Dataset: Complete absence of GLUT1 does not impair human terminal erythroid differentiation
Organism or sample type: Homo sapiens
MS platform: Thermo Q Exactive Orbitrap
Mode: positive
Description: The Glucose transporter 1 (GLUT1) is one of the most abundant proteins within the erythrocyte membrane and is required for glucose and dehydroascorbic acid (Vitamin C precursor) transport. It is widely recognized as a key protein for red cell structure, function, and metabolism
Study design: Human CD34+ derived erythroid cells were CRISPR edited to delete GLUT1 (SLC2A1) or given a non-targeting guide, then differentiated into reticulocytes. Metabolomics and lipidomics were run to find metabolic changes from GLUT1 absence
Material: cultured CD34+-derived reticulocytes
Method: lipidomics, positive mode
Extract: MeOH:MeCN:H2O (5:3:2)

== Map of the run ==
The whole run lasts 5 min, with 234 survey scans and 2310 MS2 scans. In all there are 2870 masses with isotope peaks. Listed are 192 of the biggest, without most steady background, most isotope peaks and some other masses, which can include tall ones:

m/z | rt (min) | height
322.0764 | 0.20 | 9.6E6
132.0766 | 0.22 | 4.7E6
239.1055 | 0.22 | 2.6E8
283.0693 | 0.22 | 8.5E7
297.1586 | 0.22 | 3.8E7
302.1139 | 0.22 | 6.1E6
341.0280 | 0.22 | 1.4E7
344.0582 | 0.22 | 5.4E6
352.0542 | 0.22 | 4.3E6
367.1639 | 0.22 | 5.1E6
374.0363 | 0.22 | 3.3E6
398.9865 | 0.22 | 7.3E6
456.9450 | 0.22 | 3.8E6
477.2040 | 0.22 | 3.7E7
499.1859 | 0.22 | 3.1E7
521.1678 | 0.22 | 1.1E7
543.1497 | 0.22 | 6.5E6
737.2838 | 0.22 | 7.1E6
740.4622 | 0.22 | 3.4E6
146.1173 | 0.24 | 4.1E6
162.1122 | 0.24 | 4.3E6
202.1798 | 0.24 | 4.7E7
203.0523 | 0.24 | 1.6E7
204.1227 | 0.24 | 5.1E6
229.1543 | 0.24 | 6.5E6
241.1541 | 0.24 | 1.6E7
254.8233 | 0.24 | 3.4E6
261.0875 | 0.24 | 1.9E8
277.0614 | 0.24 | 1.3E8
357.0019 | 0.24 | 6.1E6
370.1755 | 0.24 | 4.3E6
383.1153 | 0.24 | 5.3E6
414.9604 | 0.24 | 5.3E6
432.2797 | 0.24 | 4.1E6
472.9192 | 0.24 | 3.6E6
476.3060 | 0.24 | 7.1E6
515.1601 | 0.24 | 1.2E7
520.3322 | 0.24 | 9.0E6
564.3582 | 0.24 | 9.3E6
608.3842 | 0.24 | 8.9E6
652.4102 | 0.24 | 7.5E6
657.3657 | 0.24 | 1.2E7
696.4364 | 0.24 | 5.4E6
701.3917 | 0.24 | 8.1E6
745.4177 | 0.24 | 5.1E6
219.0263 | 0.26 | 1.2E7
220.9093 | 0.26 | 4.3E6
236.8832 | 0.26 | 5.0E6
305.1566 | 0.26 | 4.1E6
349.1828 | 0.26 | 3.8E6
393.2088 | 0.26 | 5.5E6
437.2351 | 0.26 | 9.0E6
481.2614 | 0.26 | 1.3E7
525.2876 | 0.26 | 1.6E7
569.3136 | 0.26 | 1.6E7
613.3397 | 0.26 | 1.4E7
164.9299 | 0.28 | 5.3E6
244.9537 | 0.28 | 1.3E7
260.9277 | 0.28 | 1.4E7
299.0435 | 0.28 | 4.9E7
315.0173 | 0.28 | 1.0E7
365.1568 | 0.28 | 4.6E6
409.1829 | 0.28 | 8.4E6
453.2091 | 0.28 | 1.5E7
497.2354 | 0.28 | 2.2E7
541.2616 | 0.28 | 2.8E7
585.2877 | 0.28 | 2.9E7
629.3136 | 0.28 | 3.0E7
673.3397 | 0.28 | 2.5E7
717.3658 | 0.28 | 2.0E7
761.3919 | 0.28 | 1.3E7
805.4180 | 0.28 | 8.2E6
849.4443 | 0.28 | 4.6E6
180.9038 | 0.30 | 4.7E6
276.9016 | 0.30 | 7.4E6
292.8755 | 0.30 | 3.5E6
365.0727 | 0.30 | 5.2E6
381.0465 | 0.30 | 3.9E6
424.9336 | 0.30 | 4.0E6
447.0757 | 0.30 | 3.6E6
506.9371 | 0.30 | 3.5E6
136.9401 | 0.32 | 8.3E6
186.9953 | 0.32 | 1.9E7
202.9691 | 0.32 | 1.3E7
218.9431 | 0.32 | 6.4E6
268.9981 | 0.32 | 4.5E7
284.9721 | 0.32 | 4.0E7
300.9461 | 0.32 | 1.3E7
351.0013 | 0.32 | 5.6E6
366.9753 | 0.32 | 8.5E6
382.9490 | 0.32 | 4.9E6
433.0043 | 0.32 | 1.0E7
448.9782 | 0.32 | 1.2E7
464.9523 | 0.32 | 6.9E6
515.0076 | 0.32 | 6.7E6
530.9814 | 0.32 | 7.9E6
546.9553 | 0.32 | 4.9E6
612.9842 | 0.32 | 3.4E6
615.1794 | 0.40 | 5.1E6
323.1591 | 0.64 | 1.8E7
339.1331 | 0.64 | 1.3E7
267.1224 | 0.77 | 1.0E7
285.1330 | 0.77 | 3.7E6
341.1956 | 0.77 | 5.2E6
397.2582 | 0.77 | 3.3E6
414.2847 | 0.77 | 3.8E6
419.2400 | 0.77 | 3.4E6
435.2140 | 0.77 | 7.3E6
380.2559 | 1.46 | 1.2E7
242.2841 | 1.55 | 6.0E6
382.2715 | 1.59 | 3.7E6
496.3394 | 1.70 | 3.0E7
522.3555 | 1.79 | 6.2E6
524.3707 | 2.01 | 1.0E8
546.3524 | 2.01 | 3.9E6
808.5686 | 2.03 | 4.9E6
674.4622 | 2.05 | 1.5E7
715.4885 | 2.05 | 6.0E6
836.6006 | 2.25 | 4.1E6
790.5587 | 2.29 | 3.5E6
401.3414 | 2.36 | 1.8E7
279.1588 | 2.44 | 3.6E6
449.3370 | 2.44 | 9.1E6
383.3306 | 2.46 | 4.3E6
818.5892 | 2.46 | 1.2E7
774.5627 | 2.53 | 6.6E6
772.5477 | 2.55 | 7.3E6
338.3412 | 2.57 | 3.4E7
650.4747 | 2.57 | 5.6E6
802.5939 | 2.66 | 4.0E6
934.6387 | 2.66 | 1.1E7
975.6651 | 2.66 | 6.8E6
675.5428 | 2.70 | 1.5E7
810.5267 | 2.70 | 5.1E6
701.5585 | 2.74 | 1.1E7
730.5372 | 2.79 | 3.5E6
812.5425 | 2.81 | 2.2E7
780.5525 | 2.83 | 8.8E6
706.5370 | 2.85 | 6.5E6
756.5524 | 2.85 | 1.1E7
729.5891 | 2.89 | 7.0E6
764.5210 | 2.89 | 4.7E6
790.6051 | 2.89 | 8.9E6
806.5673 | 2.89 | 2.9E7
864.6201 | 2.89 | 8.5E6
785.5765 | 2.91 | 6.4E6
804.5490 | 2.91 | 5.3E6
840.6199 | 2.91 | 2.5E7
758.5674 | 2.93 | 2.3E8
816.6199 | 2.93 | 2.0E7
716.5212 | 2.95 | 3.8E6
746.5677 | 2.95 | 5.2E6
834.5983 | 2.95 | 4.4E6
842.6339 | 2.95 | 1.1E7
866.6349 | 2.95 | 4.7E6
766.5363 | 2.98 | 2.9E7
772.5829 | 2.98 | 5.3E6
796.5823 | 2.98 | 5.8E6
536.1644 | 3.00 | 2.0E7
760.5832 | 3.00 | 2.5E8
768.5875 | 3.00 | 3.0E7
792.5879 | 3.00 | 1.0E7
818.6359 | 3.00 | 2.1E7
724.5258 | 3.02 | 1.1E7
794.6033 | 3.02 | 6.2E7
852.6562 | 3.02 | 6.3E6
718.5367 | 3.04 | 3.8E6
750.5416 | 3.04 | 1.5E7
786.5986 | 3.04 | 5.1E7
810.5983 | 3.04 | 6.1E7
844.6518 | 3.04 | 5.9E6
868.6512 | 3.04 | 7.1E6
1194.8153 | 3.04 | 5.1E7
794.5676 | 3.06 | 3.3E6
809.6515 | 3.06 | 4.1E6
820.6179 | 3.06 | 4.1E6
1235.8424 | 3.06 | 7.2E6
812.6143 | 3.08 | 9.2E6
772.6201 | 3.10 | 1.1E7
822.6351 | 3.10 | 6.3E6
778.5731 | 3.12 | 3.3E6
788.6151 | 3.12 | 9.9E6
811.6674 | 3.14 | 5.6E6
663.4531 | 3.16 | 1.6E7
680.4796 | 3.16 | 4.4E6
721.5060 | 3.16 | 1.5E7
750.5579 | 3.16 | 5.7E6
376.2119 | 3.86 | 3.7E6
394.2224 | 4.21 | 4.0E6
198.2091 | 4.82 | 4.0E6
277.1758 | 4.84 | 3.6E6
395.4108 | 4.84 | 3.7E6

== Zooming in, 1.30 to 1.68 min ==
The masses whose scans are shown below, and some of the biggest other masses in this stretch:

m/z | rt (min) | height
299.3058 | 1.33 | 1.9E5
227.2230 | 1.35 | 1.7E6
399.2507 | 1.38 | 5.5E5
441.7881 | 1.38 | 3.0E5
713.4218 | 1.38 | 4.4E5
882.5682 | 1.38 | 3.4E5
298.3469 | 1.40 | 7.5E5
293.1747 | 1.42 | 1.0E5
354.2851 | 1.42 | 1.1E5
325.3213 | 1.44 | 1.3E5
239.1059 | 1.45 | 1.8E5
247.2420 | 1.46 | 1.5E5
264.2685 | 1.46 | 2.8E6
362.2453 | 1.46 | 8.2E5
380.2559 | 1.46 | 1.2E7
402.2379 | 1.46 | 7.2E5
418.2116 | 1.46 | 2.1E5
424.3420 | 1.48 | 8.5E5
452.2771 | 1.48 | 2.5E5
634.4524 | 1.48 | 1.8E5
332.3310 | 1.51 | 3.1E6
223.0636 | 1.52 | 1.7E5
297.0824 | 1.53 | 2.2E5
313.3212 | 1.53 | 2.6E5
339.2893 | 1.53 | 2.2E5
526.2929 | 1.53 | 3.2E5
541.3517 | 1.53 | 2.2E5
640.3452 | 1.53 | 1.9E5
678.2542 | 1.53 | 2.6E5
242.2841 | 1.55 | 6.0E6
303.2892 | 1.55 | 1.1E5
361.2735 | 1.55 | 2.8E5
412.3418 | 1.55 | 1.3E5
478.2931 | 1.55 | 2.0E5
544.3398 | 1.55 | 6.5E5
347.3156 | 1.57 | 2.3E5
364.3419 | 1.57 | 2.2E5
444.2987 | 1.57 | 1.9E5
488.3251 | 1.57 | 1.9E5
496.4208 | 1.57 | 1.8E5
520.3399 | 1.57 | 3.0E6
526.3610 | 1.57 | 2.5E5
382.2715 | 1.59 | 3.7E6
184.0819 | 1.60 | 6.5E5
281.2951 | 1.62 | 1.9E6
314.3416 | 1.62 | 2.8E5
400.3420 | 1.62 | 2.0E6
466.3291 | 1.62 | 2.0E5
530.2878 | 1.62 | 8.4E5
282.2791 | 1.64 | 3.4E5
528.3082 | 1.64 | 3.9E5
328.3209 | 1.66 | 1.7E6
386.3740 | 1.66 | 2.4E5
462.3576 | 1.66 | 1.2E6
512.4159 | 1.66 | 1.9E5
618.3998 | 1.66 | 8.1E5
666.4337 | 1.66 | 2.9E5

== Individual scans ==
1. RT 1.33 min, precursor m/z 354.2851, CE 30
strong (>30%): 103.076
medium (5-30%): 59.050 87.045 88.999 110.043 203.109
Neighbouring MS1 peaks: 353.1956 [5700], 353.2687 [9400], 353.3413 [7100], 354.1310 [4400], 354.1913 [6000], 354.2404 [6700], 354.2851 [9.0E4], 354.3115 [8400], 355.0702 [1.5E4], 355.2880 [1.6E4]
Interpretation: Ion C17H40NO6+, likely [M+NH4]+ of C17H36O6; structure open. Estimated probability 0.91. Likely class: Organooxygen compounds.
Ranked candidates for C17H36O6 [M+NH4]+:
CCCCOCCOCCOCOCCOCCOCCCC: 27%
something else: 73%
Fragment ions:
59.050 = C3H7O+
87.045 = C4H7O2+
103.076 = C5H11O2+

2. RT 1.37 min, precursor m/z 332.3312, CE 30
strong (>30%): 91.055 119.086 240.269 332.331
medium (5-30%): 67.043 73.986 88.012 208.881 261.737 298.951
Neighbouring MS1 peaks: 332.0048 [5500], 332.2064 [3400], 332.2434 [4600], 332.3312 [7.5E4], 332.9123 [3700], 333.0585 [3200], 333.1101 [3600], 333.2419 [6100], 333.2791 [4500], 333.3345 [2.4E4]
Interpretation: [M]+ of C23H42N; a weak lead is Benzyl-dimethyl-tetradecylammonium, CCCCCCCCCCCCCC[N+](C)(C)Cc1ccccc1 or something close to it. Estimated probability 0.61. Likely class: Benzene and substituted derivatives.
Fragment ions:
91.055 = C7H7+
119.086 = C9H11+
240.269 = C16H34N+ (C7H8 lost)
332.331 = C23H42N+ precursor

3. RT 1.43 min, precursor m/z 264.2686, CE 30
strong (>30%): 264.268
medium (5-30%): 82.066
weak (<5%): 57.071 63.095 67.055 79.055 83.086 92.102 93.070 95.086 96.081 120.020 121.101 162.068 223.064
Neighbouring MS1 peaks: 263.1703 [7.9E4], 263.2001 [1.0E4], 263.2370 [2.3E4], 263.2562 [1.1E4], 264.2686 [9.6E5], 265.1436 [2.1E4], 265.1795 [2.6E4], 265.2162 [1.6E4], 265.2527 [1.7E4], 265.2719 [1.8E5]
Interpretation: The ion is C18H34N+. Estimated probability 0.99.
Fragment ions:
57.071 = C4H9+
67.055 = C5H7+
79.055 = C6H7+
82.066 = C5H8N+
83.086 = C6H11+
93.070 = C7H9+
95.086 = C7H11+
96.081 = C6H10N+
121.101 = C9H13+
264.268 = C18H34N+ precursor

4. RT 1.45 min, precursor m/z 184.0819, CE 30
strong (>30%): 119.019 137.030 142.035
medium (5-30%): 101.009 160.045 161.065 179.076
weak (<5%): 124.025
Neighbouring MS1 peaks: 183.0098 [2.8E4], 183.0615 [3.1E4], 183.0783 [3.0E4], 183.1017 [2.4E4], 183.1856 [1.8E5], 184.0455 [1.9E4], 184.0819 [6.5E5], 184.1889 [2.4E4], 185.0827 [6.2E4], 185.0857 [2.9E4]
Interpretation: Likely magnesium adduct ion: MgC7H14NO3+. Estimated probability 0.67.

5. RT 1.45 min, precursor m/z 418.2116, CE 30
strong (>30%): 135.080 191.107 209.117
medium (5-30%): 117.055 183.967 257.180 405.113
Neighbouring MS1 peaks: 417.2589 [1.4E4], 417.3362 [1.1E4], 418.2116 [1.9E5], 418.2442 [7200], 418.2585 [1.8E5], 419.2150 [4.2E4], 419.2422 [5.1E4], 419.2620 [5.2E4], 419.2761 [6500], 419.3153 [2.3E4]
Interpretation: Likely the lipid SPBP 18:1;O2 (C18H38NO5P, [M+K]+). Another ion of the same compound would help confirm this. Estimated probability 0.79. The spectrum may be mixed.
Fragment ions:
135.080 = C9H11O+
191.107 = C12H15O2+

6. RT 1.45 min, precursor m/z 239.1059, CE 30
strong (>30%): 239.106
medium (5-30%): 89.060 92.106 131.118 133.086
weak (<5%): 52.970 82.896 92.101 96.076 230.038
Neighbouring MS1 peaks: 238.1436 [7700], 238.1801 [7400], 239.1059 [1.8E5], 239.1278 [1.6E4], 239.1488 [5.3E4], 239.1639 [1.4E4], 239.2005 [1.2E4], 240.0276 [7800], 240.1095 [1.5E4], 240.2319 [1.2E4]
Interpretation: Tentatively 4-(2-Hydroxyethyl)-1-piperazineethanesulfonic acid, O=S(=O)(O)CCN1CCN(CCO)CC1 (C8H18N2O4S, [M+H]+). A better scan would help confirm this. Estimated probability 0.51.
Ranked candidates for C8H18N2O4S [M+H]+:
4-(2-Hydroxyethyl)-1-piperazineethanesulfonic acid, O=S(=O)(O)CCN1CCN(CCO)CC1: 51%
something else: 49%
Fragment ions:
89.060 = C4H9O2+
131.118 = C6H15N2O+
133.086 = C6H13O3+
239.106 = C8H19N2O4S+ precursor

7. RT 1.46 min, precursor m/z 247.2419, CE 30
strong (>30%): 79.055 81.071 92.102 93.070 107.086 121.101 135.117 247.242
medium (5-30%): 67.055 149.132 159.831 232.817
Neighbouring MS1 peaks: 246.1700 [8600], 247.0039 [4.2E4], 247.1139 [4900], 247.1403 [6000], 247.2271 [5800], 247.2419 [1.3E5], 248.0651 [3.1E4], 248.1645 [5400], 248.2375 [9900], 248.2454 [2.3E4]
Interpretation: The ion is C18H31+. Estimated probability 0.99.
Ranked candidates for C18H32O [M+H-H2O]+:
octadeca-7,9,12-trien-6-ol, CCCCCC=CCC=CC=CC(O)CCCCC: 9%
octadeca-9,12,15-trien-8-ol, CCC=CCC=CCC=CC(O)CCCCCCC: 4%
CCCCCCCCC=CCC=CC=CC(O)CC (in silico): 3%
something else: 84%
Fragment ions:
67.055 = C5H7+
79.055 = C6H7+
81.071 = C6H9+
93.070 = C7H9+
107.086 = C8H11+
121.101 = C9H13+
135.117 = C10H15+
149.132 = C11H17+ (C7H14 lost)
247.242 = C18H31+ precursor

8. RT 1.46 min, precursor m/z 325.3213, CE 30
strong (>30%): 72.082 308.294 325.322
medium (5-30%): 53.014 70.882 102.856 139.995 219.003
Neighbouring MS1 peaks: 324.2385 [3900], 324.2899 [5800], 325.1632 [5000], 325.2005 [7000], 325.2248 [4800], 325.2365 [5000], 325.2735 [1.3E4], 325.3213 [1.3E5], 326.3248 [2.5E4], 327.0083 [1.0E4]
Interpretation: The ion is C20H41N2O+.

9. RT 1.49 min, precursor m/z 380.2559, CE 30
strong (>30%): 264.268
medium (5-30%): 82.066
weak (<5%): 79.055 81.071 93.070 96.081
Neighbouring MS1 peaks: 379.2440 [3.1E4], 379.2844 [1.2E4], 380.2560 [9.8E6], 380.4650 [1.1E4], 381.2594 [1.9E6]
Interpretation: Elutes with scan 5, and the two masses fit one molecule, C18H38NO5P, as [M+K]+ there and [M+H]+ here. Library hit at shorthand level: SPBP 18:1;O2 | C18H38NO5P | [M+H]+. Only the carbons, unsaturation and extra oxygens of the chain are known. Compound class: sphingoid base phosphate.
Fragment ions:
79.055 = C6H7+
81.071 = C6H9+
82.066 = C5H8N+
93.070 = C7H9+
96.081 = C6H10N+

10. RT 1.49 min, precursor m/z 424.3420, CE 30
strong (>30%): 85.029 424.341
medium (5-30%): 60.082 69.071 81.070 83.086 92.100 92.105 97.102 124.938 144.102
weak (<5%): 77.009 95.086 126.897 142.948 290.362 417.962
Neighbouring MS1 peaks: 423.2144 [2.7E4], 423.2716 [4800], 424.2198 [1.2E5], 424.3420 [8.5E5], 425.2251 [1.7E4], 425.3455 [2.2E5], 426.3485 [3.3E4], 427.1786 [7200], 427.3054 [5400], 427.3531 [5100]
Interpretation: The ion is C25H46NO4+. Estimated probability 1.00. Likely class: Fatty Acyls.
Fragment ions:
60.082 = C3H10N+
69.071 = C5H9+
81.070 = C6H9+
83.086 = C6H11+
85.029 = C4H5O2+
97.102 = C7H13+
144.102 = C7H14NO2+
424.341 = C25H46NO4+ precursor

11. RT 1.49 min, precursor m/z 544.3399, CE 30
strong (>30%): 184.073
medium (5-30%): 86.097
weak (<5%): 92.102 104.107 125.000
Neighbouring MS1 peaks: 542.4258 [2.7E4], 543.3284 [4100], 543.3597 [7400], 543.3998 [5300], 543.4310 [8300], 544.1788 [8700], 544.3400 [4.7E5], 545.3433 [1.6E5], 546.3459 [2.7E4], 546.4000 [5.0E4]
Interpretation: Lipid: LPC 20:4 (C28H50NO7P, [M+H]+).
Fragment ions:
86.097 = C5H12N+
184.073 = C5H15NO4P+

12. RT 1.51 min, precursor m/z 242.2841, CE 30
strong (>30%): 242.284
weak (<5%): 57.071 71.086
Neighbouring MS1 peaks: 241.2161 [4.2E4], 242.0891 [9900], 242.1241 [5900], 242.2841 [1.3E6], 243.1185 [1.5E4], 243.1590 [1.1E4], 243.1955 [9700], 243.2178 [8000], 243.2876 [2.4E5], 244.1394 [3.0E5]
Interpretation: The ion is C16H36N+. Estimated probability 1.00. Likely class: Organonitrogen compounds.
Fragment ions:
57.071 = C4H9+
71.086 = C5H11+
242.284 = C16H36N+ precursor

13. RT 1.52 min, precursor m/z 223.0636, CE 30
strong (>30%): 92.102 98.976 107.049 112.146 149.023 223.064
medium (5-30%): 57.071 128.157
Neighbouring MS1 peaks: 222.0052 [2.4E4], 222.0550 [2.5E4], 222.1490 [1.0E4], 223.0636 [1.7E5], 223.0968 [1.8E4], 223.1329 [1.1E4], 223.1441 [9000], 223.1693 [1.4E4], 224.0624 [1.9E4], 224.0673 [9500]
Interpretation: No confident match or formula.

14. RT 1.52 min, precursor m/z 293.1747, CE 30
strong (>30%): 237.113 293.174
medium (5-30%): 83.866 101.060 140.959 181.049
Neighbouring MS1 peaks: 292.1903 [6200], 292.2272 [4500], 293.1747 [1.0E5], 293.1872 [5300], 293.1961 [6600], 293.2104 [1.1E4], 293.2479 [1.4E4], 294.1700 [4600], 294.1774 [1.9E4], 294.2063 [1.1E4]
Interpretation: The ion is C17H25O4+. Estimated probability 0.93.
Ranked candidates for C17H24O4 [M+H]+:
CCC(C)C(=O)c1c(OC)cc2c(c1O)CCC(C)(C)O2: 26%
CC(C)=CCc1c(O)cc(O)c(C(=O)CCC(C)C)c1O: 4%
ditert-butyl nona-2,7-diynedioate, CC(C)(C)OC(=O)C#CCCCC#CC(=O)OC(C)(C)C: 3%
something else: 67%
Fragment ions:
101.060 = C5H9O2+
237.113 = C13H17O4+ (C4H8 lost)
293.174 = C17H25O4+ precursor

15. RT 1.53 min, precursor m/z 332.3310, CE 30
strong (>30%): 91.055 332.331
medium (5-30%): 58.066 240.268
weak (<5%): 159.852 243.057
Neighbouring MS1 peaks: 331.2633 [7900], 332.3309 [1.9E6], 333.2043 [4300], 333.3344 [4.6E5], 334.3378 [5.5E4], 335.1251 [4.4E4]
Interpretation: Benzyl-dimethyl-tetradecylammonium, CCCCCCCCCCCCCC[N+](C)(C)Cc1ccccc1 or a close isomer (C23H42N, [M]+). Estimated probability 0.97. Likely class: Benzene and substituted derivatives.
Fragment ions:
58.066 = C3H8N+
91.055 = C7H7+
332.331 = C23H42N+ precursor

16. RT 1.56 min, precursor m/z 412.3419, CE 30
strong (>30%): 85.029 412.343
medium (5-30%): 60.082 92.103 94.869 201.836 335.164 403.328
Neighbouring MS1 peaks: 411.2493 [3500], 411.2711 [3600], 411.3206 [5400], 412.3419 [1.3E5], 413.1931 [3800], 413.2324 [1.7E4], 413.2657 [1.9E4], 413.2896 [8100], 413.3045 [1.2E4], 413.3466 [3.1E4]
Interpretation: The ion is C24H46NO4+. A better scan would help confirm this. Estimated probability 0.93.
Fragment ions:
60.082 = C3H10N+
85.029 = C4H5O2+
412.343 = C24H46NO4+ precursor

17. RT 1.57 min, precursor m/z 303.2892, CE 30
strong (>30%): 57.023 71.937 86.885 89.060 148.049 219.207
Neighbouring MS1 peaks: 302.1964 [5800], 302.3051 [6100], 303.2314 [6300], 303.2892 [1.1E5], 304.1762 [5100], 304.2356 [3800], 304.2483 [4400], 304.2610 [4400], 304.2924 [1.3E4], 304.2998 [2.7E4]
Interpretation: The ion is C18H39O3+. A better scan would help confirm this. Some main peaks are unassigned, so the spectrum may be mixed.

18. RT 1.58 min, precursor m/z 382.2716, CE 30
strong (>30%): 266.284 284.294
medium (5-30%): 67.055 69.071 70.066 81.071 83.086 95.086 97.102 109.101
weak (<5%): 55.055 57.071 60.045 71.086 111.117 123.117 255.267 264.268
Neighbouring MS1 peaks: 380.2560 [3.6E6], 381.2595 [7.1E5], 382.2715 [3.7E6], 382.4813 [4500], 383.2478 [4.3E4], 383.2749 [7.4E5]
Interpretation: The ion is C18H41NO5P+.

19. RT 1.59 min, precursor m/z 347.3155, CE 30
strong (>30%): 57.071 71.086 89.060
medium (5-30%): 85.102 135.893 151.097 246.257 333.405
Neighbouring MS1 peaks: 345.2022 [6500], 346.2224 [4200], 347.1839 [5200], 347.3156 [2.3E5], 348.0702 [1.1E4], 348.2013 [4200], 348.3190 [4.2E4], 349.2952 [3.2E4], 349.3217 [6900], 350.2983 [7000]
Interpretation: [M+H]+ of C20H42O4; a weak lead is 2-[2-(2-tetradecoxyethoxy)ethoxy]ethanol, CCCCCCCCCCCCCCOCCOCCOCCO or something close to it. Estimated probability 0.51. Likely class: Organooxygen compounds.
Fragment ions:
57.071 = C4H9+
71.086 = C5H11+
85.102 = C6H13+
151.097 = C6H15O4+

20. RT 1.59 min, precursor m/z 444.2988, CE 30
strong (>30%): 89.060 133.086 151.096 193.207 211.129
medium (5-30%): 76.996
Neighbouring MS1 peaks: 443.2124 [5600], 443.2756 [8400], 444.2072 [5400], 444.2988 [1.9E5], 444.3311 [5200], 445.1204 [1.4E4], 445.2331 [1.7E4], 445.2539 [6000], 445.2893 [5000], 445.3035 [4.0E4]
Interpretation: [M+NH4]+ of C20H42O7S; a weak lead is 2-[2-(2-tetradecoxyethoxy)ethoxy]ethyl hydrogen sulfate, CCCCCCCCCCCCCCOCCOCCOCCOS(=O)(=O)O or something close to it. Estimated probability 0.57.
Fragment ions:
89.060 = C4H9O2+
133.086 = C6H13O3+
151.096 = C6H15O4+

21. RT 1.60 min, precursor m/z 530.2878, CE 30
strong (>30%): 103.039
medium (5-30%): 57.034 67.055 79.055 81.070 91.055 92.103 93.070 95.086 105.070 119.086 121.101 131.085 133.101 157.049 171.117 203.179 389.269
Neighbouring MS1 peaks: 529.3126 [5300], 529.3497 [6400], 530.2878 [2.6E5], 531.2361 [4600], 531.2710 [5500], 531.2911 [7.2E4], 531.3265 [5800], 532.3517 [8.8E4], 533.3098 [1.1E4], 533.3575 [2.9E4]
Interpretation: The ion is C26H45NO8P+. Estimated probability 0.92. Likely class: Glycerophospholipids.
Fragment ions:
57.034 = C3H5O+
67.055 = C5H7+
79.055 = C6H7+
81.070 = C6H9+
91.055 = C7H7+
93.070 = C7H9+
95.086 = C7H11+
103.039 = C4H7O3+
105.070 = C8H9+
119.086 = C9H11+
121.101 = C9H13+
131.085 = C10H11+
133.101 = C10H13+
157.049 = C7H9O4+
171.117 = C13H15+
203.179 = C15H23+

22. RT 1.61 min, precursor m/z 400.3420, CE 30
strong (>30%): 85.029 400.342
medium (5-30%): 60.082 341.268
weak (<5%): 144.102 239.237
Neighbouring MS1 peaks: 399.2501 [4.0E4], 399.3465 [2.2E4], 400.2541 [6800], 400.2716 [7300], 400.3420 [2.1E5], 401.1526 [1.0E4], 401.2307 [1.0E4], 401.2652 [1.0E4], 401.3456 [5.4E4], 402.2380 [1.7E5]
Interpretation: The ion is C23H46NO4+. Estimated probability 1.00. Likely class: Fatty Acyls.
Fragment ions:
60.082 = C3H10N+
85.029 = C4H5O2+
400.342 = C23H46NO4+ precursor

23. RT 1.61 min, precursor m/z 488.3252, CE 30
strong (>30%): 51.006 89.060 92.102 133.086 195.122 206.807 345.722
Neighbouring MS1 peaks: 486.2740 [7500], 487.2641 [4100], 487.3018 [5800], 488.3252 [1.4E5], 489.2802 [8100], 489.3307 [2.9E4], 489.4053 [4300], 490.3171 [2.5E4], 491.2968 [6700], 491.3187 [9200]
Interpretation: The ion is C22H50NO8S+. A better scan would help confirm this. Some main peaks are unassigned, so the spectrum may be mixed.

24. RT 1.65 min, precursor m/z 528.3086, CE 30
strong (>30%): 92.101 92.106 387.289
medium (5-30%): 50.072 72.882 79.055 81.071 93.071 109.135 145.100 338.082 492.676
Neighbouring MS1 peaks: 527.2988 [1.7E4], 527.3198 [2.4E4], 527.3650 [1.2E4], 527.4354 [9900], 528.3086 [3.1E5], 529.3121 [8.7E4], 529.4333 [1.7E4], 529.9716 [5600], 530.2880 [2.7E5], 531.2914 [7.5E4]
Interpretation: [M+H]+ of LPE 22:5, C27H46NO7P (rule-based lipid annotation).
Fragment ions:
79.055 = C6H7+
81.071 = C6H9+
93.071 = C7H9+
387.289 = C25H39O3+

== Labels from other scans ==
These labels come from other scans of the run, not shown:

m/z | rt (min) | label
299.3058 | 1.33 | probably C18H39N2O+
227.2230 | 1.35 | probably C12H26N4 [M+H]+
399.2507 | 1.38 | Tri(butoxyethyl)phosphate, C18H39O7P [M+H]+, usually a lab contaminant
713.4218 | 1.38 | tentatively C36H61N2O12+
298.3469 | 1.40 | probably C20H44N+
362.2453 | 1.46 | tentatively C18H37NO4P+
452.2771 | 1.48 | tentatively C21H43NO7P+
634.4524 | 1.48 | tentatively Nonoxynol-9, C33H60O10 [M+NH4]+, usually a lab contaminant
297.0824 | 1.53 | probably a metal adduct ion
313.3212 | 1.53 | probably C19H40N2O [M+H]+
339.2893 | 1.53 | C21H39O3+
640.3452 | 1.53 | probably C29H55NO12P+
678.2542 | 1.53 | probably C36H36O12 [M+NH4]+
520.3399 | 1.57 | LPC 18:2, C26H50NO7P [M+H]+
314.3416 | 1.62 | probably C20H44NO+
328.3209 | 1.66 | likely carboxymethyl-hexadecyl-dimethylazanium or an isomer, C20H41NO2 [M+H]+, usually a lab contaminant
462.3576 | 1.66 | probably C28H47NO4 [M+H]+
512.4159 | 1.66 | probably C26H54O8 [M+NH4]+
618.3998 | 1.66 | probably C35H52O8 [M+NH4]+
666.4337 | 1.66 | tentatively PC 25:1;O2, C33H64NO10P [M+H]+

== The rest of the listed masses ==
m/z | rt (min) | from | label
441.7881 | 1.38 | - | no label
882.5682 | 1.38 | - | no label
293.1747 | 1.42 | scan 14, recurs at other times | C17H25O4+ (perhaps background, or a peak's tail)
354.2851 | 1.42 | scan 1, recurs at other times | probably C17H36O6 [M+NH4]+ (perhaps background, or a peak's tail)
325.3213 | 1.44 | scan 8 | probably C20H41N2O+
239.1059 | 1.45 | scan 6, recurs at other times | tentatively 4-(2-Hydroxyethyl)-1-piperazineethanesulfonic acid, C8H18N2O4S [M+H]+, usually a lab contaminant (perhaps background, or a peak's tail)
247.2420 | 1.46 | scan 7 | C18H31+
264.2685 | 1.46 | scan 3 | C18H34N+
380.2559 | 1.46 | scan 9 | putatively SPBP 18:1;O2, C18H38NO5P [M+H]+
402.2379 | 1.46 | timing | probably [M+Na]+ of the molecule that gives 380.2559 (putatively SPBP 18:1;O2)
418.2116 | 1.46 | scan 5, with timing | probably [M+K]+ of the molecule that gives 380.2559 (putatively SPBP 18:1;O2)
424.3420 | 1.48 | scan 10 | C25H46NO4+
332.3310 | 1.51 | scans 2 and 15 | Benzyl-dimethyl-tetradecylammonium or an isomer, C23H42N [M]+, usually a lab contaminant
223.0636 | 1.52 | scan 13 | no label
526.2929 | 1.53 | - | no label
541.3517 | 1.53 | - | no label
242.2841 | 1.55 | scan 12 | C16H36N+
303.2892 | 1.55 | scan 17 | probably C18H39O3+ (the spectrum may be mixed)
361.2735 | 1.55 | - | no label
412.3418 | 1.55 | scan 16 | probably C24H46NO4+
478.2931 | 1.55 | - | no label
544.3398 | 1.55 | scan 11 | LPC 20:4, C28H50NO7P [M+H]+
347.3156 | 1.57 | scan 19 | tentatively 2-[2-(2-tetradecoxyethoxy)ethoxy]ethanol or an isomer, C20H42O4 [M+H]+, usually a lab contaminant
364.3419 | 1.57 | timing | probably [M+NH4]+ of the molecule that gives 347.3156 (tentatively 2-[2-(2-tetradecoxyethoxy)ethoxy]ethanol or an isomer), usually a lab contaminant
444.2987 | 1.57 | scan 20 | tentatively 2-[2-(2-tetradecoxyethoxy)ethoxy]ethyl hydrogen sulfate or an isomer, C20H42O7S [M+NH4]+, usually a lab contaminant
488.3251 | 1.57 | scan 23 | probably C22H50NO8S+ (the spectrum may be mixed)
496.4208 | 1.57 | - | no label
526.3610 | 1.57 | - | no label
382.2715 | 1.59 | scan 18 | probably C18H41NO5P+
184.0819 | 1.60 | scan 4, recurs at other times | probably a magnesium adduct ion (perhaps background, or a peak's tail)
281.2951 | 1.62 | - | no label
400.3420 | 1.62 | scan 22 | C23H46NO4+
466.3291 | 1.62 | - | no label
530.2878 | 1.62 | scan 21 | C26H45NO8P+
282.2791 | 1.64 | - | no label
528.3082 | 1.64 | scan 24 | LPE 22:5, C27H46NO7P [M+H]+
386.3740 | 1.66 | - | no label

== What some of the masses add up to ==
- At 1.46 min, 3 masses probably come from one molecule, putatively SPBP 18:1;O2 (C18H38NO5P): 380.2559 [M+H]+, 402.2379 [M+Na]+ and 418.2116 [M+K]+.
- At 1.57 min, 2 masses probably come from one molecule, tentatively 2-[2-(2-tetradecoxyethoxy)ethoxy]ethanol or an isomer (C20H42O4), usually a lab contaminant: 347.3156 [M+H]+ and 364.3419 [M+NH4]+.